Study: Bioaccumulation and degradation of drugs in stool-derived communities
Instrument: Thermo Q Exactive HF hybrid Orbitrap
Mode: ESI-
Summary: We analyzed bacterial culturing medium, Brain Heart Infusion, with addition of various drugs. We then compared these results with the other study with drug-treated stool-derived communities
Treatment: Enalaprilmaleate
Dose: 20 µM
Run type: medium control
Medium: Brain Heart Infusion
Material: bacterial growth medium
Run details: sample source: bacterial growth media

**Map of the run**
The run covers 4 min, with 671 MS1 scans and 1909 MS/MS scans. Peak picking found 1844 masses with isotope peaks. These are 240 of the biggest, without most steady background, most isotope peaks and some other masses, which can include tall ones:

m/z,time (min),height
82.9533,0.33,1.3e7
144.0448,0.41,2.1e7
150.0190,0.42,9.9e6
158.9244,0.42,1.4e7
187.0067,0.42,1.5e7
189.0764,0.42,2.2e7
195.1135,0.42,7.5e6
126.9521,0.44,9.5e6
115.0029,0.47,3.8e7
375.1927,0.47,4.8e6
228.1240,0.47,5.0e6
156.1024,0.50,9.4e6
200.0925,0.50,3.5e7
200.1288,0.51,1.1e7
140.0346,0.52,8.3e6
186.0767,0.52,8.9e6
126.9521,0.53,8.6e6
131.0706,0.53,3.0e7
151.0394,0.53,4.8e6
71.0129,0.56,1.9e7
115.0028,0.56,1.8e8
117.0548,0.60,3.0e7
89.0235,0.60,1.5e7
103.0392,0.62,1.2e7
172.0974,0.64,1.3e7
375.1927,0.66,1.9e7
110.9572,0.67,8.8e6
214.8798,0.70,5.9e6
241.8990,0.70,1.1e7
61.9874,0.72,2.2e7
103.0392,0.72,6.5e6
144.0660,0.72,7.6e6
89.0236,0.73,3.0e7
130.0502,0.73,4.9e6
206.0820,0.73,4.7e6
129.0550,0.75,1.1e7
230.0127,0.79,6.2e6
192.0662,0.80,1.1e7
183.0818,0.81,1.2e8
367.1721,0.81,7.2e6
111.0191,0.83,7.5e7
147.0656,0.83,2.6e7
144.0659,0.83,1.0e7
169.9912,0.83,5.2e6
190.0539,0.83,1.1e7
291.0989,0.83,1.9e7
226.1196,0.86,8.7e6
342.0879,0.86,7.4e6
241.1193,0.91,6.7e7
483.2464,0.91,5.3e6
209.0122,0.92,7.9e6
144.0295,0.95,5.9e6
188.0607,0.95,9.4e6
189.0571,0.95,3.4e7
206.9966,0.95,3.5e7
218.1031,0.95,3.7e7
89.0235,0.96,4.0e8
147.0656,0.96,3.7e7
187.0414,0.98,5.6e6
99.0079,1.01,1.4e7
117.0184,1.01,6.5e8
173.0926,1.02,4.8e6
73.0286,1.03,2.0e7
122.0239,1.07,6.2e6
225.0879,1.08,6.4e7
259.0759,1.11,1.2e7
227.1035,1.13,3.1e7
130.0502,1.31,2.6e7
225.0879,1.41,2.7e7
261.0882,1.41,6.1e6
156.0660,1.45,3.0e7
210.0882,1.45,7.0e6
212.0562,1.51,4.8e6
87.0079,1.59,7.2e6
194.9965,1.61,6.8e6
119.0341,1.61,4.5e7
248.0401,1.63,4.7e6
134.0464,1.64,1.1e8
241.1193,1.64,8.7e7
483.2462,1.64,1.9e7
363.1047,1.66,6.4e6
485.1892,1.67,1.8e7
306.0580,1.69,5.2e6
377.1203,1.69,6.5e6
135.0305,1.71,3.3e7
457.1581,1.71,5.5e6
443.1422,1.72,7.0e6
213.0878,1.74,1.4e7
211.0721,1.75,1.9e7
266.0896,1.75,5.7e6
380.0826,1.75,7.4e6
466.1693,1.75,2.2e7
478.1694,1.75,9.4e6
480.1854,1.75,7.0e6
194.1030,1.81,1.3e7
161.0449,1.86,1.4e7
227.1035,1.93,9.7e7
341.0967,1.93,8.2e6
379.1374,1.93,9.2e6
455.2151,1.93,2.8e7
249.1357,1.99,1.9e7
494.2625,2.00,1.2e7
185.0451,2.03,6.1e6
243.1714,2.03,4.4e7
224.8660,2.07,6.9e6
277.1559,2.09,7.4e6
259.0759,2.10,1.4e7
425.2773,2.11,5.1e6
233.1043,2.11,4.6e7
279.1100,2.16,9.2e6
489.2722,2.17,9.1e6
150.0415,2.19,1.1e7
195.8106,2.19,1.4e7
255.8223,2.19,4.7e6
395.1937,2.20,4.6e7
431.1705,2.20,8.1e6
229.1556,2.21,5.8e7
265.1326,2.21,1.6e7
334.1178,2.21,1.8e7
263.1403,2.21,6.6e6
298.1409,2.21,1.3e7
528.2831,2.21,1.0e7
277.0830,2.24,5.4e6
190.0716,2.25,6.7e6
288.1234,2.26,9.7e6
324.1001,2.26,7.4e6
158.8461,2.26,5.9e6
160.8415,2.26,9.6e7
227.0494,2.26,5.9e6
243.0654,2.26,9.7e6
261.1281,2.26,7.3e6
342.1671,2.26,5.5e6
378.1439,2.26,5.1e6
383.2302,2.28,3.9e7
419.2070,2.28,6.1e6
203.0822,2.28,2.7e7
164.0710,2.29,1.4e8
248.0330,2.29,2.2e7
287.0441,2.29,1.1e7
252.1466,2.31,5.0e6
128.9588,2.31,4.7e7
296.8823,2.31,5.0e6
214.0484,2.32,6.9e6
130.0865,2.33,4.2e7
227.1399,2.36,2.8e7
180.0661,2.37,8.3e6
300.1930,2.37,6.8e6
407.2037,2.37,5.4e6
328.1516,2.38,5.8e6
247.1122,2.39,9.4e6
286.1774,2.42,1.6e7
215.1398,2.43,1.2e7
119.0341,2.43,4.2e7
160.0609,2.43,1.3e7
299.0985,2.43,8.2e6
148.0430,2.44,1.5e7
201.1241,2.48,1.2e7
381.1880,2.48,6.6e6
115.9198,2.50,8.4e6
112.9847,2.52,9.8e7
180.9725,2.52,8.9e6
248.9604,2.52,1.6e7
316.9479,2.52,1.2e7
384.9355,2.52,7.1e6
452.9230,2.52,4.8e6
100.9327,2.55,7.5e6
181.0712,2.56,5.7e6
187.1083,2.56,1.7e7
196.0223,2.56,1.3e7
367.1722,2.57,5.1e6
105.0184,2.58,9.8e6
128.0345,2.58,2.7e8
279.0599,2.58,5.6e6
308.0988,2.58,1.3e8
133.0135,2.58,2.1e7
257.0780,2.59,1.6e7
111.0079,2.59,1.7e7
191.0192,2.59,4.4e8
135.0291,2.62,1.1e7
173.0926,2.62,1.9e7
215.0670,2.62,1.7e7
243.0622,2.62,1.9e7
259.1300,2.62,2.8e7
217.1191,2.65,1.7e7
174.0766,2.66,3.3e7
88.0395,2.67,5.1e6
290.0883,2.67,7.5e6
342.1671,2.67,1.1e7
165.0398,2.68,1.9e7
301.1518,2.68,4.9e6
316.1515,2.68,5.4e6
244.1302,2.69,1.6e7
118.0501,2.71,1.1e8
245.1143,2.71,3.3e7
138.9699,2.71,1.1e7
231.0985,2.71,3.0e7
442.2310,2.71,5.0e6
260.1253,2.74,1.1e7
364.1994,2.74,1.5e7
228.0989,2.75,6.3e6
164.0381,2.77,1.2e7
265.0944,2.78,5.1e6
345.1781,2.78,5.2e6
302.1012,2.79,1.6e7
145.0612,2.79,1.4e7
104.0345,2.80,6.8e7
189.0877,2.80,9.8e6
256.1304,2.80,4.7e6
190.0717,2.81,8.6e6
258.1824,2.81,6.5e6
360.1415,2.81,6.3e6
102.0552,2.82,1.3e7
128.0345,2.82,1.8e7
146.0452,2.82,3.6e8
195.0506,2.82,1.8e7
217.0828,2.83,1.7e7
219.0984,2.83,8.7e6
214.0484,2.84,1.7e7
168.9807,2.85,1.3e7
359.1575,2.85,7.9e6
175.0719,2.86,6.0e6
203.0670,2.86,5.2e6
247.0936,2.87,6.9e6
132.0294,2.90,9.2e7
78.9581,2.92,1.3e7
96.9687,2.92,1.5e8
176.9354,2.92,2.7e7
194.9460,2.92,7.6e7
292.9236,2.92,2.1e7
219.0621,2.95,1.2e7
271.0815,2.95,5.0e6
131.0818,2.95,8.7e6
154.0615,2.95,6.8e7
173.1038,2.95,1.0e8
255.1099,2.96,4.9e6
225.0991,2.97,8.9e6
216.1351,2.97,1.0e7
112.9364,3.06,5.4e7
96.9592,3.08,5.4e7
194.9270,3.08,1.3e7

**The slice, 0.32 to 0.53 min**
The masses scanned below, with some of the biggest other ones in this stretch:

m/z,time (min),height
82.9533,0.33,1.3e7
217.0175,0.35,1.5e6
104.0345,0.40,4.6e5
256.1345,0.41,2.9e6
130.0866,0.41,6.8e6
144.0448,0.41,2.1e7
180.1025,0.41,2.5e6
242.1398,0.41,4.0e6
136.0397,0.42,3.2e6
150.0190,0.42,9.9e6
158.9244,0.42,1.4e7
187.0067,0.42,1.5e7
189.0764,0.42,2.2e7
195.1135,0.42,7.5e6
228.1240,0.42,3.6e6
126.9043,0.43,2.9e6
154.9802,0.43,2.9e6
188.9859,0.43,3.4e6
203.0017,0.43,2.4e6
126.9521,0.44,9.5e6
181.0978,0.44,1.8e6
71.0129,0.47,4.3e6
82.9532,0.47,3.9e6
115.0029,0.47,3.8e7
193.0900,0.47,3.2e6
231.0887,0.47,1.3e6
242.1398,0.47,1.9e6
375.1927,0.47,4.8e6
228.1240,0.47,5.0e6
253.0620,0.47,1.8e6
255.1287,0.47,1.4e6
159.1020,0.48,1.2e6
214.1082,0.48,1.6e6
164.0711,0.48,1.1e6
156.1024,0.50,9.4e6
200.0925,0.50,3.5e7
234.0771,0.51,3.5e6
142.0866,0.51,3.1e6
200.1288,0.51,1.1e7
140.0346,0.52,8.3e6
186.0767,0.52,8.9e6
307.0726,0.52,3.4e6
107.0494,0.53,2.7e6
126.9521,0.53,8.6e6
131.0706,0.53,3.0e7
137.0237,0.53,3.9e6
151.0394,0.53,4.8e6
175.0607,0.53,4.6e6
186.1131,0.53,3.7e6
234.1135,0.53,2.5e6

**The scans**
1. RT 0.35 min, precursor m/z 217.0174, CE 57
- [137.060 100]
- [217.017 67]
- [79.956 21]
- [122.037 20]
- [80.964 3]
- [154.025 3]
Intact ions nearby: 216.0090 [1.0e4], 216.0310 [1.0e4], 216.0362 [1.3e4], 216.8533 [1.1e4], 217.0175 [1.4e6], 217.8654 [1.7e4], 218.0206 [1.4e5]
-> C8H9O5S-; most likely C8H10O5S as [M-H]-. No structure assigned. (p = 0.87). Class: Organic sulfuric acids and derivatives.
Peak assignments:
- m/z 137.060 C8H9O2- loss of SO3
- m/z 217.017 C8H9O5S- precursor
Possible structures for C8H10O5S [M-H]- (probability):
- 2-methoxy-4-methylphenol sulfate, COc1cc(C)ccc1OS(=O)(=O)O 0.39
- other 0.61

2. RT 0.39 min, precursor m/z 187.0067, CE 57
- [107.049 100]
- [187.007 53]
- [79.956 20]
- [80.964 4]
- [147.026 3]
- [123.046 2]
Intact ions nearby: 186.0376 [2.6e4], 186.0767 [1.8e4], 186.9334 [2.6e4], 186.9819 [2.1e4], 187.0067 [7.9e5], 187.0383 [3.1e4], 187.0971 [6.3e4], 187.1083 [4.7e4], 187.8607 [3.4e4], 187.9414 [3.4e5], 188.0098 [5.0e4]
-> C7H7O4S-; most likely C7H8O4S as [M-H]-. No structure assigned. (p = 0.97).
Peak assignments:
- m/z 80.964 HO3S- loss of C7H6O
- m/z 107.049 C7H7O- loss of SO3
- m/z 187.007 C7H7O4S- precursor
Possible structures for C7H8O4S [M-H]- (probability):
- p-Cresol sulfate, Cc1ccc(OS(=O)(=O)O)cc1 0.15
- o-cresol sulfate, Cc1ccccc1OS(=O)(=O)O 0.09
- 4-methyl-3-oxocyclohexa-1,5-diene-1-sulfonic acid, CC1C=CC(S(=O)(=O)O)=CC1=O 0.05
- 3-prop-2-enylfuran-2-sulfonic acid, C=CCc1ccoc1S(=O)(=O)O 0.05
- (3-methylphenyl) hydrogen sulfate, Cc1cccc(OS(=O)(=O)O)c1 0.04
- other 0.62

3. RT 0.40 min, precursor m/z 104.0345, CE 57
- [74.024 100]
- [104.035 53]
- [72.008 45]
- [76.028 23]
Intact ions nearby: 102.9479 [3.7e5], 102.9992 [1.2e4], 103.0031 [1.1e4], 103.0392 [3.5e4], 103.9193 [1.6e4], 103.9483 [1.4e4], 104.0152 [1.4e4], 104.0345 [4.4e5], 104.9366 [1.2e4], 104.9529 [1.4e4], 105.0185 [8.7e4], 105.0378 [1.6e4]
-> C3H6NO3-; most likely C3H7NO3 as [M-H]-. No structure assigned. (p = 0.96).
Peak assignments:
- m/z 72.008 C2H2NO2- loss of CH4O
- m/z 74.024 C2H4NO2- loss of CH2O
- m/z 104.035 C3H6NO3- precursor
Possible structures for C3H7NO3 [M-H]- (probability):
- SERINE, NC(CO)C(=O)O 0.21
- 2,3-dihydroxypropanamide, NC(=O)C(O)CO 0.05
- other 0.74

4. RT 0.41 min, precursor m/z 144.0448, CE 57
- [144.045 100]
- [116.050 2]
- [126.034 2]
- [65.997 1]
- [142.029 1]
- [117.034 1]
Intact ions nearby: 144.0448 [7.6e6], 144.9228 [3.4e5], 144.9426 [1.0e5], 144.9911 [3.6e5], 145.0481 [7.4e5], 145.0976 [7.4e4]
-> C9H6NO-; most likely C9H7NO as [M-H]-. No structure assigned. (p = 1.00). Class: Indoles and derivatives.
Peak assignments:
- m/z 65.997 C3NO- loss of C6H6
- m/z 116.050 C8H6N- loss of CO
- m/z 117.034 C8H5O- loss of HCN
- m/z 144.045 C9H6NO- precursor

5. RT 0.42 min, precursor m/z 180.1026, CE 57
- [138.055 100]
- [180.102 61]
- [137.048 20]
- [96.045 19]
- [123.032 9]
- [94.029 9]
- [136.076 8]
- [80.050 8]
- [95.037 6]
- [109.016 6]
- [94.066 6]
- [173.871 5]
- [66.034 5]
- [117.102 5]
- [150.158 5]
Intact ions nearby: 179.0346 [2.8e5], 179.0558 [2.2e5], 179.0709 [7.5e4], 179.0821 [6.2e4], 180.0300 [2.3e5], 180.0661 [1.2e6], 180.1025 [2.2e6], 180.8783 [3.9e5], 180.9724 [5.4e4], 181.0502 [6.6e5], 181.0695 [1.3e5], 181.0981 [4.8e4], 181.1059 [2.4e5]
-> C10H14NO2-; most likely C10H15NO2 as [M-H]-. No structure assigned. (p = 0.91).
Peak assignments:
- m/z 66.034 C4H4N- loss of C6H10O2
- m/z 80.050 C5H6N- loss of C5H8O2
- m/z 94.029 C5H4NO- loss of C5H10O
- m/z 94.066 C6H8N- loss of C4H6O2
- m/z 96.045 C5H6NO- loss of C5H8O
- m/z 136.076 C8H10NO- loss of C2H4O
- m/z 138.055 C7H8NO2- loss of C3H6
- m/z 180.102 C10H14NO2- precursor

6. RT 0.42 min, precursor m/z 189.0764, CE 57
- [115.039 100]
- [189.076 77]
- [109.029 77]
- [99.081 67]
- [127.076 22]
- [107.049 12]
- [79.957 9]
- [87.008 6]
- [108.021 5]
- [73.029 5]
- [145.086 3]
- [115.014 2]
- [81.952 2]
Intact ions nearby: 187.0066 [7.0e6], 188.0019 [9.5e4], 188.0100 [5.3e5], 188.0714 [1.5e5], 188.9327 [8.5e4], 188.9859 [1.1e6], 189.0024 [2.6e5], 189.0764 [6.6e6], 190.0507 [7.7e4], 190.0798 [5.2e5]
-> Composition C8H13O5-; not identified further. (p = 1.00).
Peak assignments:
- m/z 73.029 C3H5O2- loss of C5H8O3
- m/z 87.008 C3H3O3- loss of C5H10O2
- m/z 99.081 C6H11O- loss of C2H2O4
- m/z 107.049 C7H7O-
- m/z 109.029 C6H5O2-
- m/z 115.039 C5H7O3- loss of C3H6O2
- m/z 127.076 C7H11O2- loss of CH2O3
- m/z 189.076 C8H13O5- precursor

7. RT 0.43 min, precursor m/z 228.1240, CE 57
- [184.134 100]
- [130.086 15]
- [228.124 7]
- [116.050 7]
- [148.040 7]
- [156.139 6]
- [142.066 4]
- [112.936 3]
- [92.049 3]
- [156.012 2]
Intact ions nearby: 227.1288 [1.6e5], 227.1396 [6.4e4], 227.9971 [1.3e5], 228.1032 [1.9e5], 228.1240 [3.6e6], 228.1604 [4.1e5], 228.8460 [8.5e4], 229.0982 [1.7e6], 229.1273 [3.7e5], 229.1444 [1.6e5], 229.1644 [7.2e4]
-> C11H18NO4-; most likely C11H19NO4 as [M-H]-. No structure assigned. (p = 0.98). Class: Carboxylic acids and derivatives.
Peak assignments:
- m/z 116.050 C8H6N-
- m/z 130.086 C6H12NO2- loss of C5H6O2
- m/z 148.040 C8H6NO2-
- m/z 156.139 C9H18NO- loss of C2O3
- m/z 184.134 C10H18NO2- loss of CO2
- m/z 228.124 C11H18NO4- precursor

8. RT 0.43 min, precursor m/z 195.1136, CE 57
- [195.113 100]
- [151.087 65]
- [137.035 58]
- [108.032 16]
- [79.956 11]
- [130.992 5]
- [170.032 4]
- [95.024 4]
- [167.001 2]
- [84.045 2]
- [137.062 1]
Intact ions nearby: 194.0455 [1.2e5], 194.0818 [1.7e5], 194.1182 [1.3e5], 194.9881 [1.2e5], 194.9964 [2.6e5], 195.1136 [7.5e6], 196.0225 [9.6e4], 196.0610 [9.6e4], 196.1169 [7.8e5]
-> C10H15N2O2-; most likely C10H16N2O2 as [M-H]-. No structure assigned. (p = 0.98).
Peak assignments:
- m/z 95.024 C4H3N2O- loss of C6H12O
- m/z 137.035 C6H5N2O2- loss of C4H10
- m/z 151.087 C8H11N2O- loss of C2H4O
- m/z 195.113 C10H15N2O2- precursor
Possible structures for C10H16N2O2 [M-H]- (probability):
- CC(C)Cc1ncc(C(C)O)[nH]c1=O (in silico) 0.13
- CCC(C)c1ncc(C(C)O)[nH]c1=O (in silico) 0.05
- CC(C)Cc1cnc(C(C)O)c(=O)[nH]1 (in silico) 0.04
- other 0.78

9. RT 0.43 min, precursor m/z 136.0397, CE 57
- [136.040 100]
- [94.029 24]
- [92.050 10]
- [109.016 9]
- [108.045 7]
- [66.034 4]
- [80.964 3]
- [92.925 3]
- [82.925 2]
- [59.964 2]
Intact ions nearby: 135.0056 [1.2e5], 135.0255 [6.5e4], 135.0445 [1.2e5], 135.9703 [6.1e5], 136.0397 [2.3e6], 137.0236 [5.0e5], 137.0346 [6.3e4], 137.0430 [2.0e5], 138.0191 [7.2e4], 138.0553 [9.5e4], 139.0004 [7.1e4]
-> C7H6NO2-; most likely C7H7NO2 as [M-H]-. No structure assigned. (p = 0.82).
Peak assignments:
- m/z 66.034 C4H4N- loss of C3H2O2
- m/z 92.050 C6H6N- loss of CO2
- m/z 94.029 C5H4NO- loss of C2H2O
- m/z 108.045 C6H6NO- loss of CO
- m/z 136.040 C7H6NO2- precursor

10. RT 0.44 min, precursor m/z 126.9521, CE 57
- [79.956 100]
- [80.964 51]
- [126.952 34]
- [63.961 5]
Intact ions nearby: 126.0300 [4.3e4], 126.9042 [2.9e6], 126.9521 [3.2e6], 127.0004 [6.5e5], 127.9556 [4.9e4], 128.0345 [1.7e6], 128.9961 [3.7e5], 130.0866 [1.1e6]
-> CH3O3S2-; most likely CH4O3S2 as [M-H]-. No structure assigned. (p = 0.99).
Peak assignments:
- m/z 80.964 HO3S- loss of CH2S
- m/z 126.952 CH3O3S2- precursor
Possible structures for CH4O3S2 [M-H]- (probability):
- sulfanylmethanesulfonic acid, O=S(=O)(O)CS 0.38
- sulfosulfanylmethane, CSS(=O)(=O)O 0.37
- other 0.25

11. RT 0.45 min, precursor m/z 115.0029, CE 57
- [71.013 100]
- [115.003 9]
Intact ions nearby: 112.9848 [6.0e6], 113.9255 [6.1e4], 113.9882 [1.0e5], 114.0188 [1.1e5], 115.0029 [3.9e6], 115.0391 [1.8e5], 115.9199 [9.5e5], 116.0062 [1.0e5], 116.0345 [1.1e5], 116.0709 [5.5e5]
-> Composition C4H3O4-; not identified further. This scan alone may not settle the call. (p = 0.98).
Peak assignments:
- m/z 71.013 C3H3O2- loss of CO2
- m/z 115.003 C4H3O4- precursor

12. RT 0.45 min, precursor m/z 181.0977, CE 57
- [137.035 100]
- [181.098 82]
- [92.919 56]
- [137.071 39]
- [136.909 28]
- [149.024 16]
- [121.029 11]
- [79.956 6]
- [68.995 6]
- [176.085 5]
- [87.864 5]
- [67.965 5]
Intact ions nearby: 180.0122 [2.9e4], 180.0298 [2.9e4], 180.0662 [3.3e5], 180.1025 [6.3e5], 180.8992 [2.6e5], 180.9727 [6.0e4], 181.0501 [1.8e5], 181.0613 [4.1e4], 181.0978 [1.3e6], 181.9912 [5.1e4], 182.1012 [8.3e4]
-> C9H13N2O2-; most likely C9H14N2O2 as [M-H]-. No structure assigned. (p = 0.75).
Peak assignments:
- m/z 121.029 C7H5O2- loss of C2H8N2
- m/z 137.035 C6H5N2O2- loss of C3H8
- m/z 137.071 C7H9N2O- loss of C2H4O
- m/z 181.098 C9H13N2O2- precursor
Possible structures for C9H14N2O2 [M-H]- (probability):
- 5-pentan-2-yl-1H-pyrimidine-2,4-dione, CCCC(C)c1c[nH]c(=O)[nH]c1=O 0.26
- CCC1(CC)C(=O)NC(=O)N=C1C (in silico) 0.07
- 6-methyl-5-(2-methylpropyl)-1H-pyrimidine-2,4-dione, Cc1[nH]c(=O)[nH]c(=O)c1CC(C)C 0.05
- 5,5-diethyl-2-methyl-1H-pyrimidine-4,6-dione, CCC1(CC)C(=O)N=C(C)NC1=O 0.03
- other 0.59

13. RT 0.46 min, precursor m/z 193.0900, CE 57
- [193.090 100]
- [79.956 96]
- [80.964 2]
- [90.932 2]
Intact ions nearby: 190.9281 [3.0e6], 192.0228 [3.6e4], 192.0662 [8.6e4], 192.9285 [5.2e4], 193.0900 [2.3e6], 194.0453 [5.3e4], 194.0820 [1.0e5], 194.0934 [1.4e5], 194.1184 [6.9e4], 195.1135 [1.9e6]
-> [M-H]- of C8H18O3S; best candidate, uncertain: octane-1-sulfonic acid, CCCCCCCCS(=O)(=O)O. (p = 0.66). Class: Organic sulfonic acids and derivatives.
Possible structures for C8H18O3S [M-H]- (probability):
- octane-1-sulfonic acid, CCCCCCCCS(=O)(=O)O 0.66
- other 0.34

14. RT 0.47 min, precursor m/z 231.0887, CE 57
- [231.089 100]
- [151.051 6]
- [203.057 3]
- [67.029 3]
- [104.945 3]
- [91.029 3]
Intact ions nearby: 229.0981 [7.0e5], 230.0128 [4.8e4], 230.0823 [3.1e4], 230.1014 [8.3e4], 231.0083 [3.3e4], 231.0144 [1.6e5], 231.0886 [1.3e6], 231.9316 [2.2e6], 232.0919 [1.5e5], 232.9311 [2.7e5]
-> Tentative composition C11H11N4O2-. This scan alone may not settle the call. (p = 0.81).
Peak assignments:
- m/z 67.029 C3H3N2- loss of C8H8N2O2
- m/z 91.029 C5H3N2- loss of C6H8N2O2
- m/z 151.051 C7H7N2O2- loss of C4H4N2
- m/z 203.057 C9H7N4O2- loss of C2H4
- m/z 231.089 C11H11N4O2- precursor
Possible structures for C11H12N4O2 [M-H]- (probability):
- O=C1NC(=Cc2c[nH]cn2)C(=O)N2CCCC12 (in silico) 0.14
- other 0.86

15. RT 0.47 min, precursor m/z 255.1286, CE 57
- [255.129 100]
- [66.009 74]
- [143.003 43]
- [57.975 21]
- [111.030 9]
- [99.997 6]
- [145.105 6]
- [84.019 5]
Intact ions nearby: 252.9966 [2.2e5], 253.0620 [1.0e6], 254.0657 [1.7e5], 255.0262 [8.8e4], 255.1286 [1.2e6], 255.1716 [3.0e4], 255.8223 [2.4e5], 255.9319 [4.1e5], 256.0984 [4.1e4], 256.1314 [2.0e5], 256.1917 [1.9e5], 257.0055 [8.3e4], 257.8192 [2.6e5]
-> C11H19N4OS-; most likely C11H20N4OS as [M-H]-. No structure assigned. (p = 0.97).
Peak assignments:
- m/z 57.975 CNS- loss of C10H19N3O
- m/z 145.105 C8H17S- loss of C3H2N4O
- m/z 255.129 C11H19N4OS- precursor

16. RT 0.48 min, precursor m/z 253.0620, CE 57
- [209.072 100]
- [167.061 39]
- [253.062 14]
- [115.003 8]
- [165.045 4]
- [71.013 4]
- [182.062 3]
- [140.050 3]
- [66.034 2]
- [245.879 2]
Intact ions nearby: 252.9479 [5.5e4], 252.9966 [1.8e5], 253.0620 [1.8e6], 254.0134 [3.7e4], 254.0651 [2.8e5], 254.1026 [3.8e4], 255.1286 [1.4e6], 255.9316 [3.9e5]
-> [M-H]- of C14H10N2O3; best candidate, uncertain: 9H-Pyrido(3,4-b)indole-3-carboxylic acid, 1-acetyl-, CC(=O)c1nc(C(=O)O)cc2c1[nH]c1ccccc12. (p = 0.64).
Peak assignments:
- m/z 167.061 C11H7N2- loss of C3H2O3
- m/z 209.072 C13H9N2O- loss of CO2
- m/z 253.062 C14H9N2O3- precursor
Possible structures for C14H10N2O3 [M-H]- (probability):
- 9H-Pyrido(3,4-b)indole-3-carboxylic acid, 1-acetyl-, CC(=O)c1nc(C(=O)O)cc2c1[nH]c1ccccc12 0.64
- 1-acetylpyrido[3,4-b]indole-1-carboxylic acid, CC(=O)C1(C(=O)O)N=CC=C2C1=Nc1ccccc12 0.06
- 6-acetyl-9H-pyrido[3,4-b]indole-3-carboxylic acid, CC(=O)c1ccc2[nH]c3cnc(C(=O)O)cc3c2c1 0.03
- other 0.27

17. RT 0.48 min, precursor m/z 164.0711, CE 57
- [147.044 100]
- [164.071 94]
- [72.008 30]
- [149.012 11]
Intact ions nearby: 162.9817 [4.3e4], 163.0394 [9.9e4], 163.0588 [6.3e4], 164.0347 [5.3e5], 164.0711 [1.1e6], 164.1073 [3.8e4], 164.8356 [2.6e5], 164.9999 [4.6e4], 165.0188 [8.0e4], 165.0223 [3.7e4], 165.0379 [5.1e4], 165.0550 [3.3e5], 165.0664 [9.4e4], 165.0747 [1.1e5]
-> C9H10NO2-; most likely C9H11NO2 as [M-H]-. No structure assigned. (p = 0.86).
Peak assignments:
- m/z 72.008 C2H2NO2- loss of C7H8
- m/z 147.044 C9H7O2- loss of NH3
- m/z 164.071 C9H10NO2- precursor
Possible structures for C9H11NO2 [M-H]- (probability):
- Phenylalanine, NC(Cc1ccccc1)C(=O)O 0.15
- other 0.85

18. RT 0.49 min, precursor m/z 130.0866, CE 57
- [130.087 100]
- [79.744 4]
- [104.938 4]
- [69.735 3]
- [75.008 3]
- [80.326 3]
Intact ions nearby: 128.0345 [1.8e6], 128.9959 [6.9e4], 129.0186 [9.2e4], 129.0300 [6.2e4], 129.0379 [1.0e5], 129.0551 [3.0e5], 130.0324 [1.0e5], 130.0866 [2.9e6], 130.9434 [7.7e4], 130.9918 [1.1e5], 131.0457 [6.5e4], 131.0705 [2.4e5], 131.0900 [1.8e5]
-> Tentative composition C6H12NO2-. This scan alone may not settle the call.

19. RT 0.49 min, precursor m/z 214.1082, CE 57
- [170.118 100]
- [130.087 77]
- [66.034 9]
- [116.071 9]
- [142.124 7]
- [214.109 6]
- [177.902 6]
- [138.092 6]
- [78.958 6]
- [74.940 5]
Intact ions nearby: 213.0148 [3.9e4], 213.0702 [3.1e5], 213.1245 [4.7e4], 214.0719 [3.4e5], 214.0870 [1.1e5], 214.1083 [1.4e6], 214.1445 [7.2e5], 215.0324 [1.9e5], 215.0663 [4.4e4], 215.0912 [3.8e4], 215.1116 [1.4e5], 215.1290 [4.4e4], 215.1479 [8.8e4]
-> C10H16NO4-; most likely C10H17NO4 as [M-H]-. No structure assigned. (p = 0.96).
Peak assignments:
- m/z 66.034 C4H4N- loss of C6H12O4
- m/z 116.071 C5H10NO2- loss of C5H6O2
- m/z 130.087 C6H12NO2- loss of C4H4O2
- m/z 138.092 C8H12NO- loss of C2H4O3
- m/z 142.124 C8H16NO- loss of C2O3
- m/z 170.118 C9H16NO2- loss of CO2
- m/z 214.109 C10H16NO4- precursor
Possible structures for C10H17NO4 [M-H]- (probability):
- 4-methyl-2-(2-oxobutanoylamino)pentanoic acid, CCC(=O)C(=O)NC(CC(C)C)C(=O)O 0.24
- Dihydrokainic acid, CC(C)C1CNC(C(=O)O)C1CC(=O)O 0.04
- 4-methyl-2-(4-oxobutanoylamino)pentanoic acid, CC(C)CC(NC(=O)CCC=O)C(=O)O 0.04
- CCC(=O)C(=O)NC(C(=O)O)C(C)CC (in silico) 0.03
- other 0.65

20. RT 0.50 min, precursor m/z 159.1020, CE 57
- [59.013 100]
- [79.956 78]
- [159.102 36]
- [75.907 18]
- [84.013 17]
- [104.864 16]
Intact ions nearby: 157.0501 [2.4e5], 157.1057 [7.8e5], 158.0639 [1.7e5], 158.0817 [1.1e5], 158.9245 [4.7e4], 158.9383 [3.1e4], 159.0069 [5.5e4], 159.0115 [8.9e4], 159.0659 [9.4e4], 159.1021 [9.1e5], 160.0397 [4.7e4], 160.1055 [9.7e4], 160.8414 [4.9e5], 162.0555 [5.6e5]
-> C8H15O3-; most likely C8H16O3 as [M-H]-. No structure assigned.

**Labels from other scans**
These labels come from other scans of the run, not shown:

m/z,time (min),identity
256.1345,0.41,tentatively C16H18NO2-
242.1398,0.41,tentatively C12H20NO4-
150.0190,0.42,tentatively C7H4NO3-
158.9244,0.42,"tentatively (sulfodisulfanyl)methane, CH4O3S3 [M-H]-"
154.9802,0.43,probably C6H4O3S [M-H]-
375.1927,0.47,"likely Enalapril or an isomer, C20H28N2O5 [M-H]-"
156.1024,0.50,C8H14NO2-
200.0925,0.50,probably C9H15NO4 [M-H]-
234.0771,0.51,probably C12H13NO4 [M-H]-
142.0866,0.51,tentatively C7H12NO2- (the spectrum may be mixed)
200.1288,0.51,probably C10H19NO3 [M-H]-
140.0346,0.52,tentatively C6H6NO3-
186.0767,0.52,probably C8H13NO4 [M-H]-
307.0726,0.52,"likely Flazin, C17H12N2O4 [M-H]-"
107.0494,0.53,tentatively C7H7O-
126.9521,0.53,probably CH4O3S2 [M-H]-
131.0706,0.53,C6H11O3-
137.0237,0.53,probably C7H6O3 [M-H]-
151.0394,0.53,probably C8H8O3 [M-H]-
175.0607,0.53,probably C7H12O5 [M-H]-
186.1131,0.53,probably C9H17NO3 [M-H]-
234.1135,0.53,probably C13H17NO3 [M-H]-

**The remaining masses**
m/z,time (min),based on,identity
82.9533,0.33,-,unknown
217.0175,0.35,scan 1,probably C8H10O5S [M-H]-
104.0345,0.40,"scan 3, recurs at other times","probably C3H7NO3 [M-H]- (perhaps background, or a peak's tail)"
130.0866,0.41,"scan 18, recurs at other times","tentatively C6H12NO2- (perhaps background, or a peak's tail)"
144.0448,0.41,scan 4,probably C9H7NO [M-H]-
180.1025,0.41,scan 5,probably C10H15NO2 [M-H]-
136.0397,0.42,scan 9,probably C7H7NO2 [M-H]-
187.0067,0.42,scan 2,probably C7H8O4S [M-H]-
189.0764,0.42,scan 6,C8H13O5-
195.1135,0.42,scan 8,probably C10H16N2O2 [M-H]-
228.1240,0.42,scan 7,probably C11H19NO4 [M-H]-
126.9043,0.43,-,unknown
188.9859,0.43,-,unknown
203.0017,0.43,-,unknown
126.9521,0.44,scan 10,probably CH4O3S2 [M-H]-
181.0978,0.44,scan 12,probably C9H14N2O2 [M-H]-
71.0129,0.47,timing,probably an in-source fragment of the molecule that gives 115.0029 (C4H3O4-)
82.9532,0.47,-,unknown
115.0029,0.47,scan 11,probably C4H3O4-
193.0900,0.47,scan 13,"tentatively octane-1-sulfonic acid, C8H18O3S [M-H]-, usually a lab contaminant"
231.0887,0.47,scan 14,tentatively C11H11N4O2-
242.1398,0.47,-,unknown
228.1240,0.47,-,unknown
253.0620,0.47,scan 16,"tentatively 9H-Pyrido(3,4-b)indole-3-carboxylic acid, 1-acetyl-, C14H10N2O3 [M-H]-"
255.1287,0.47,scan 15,probably C11H20N4OS [M-H]-
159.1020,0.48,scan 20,probably C8H16O3 [M-H]-
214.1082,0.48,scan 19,probably C10H17NO4 [M-H]-
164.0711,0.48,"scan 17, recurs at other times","probably C9H11NO2 [M-H]- (perhaps background, or a peak's tail)"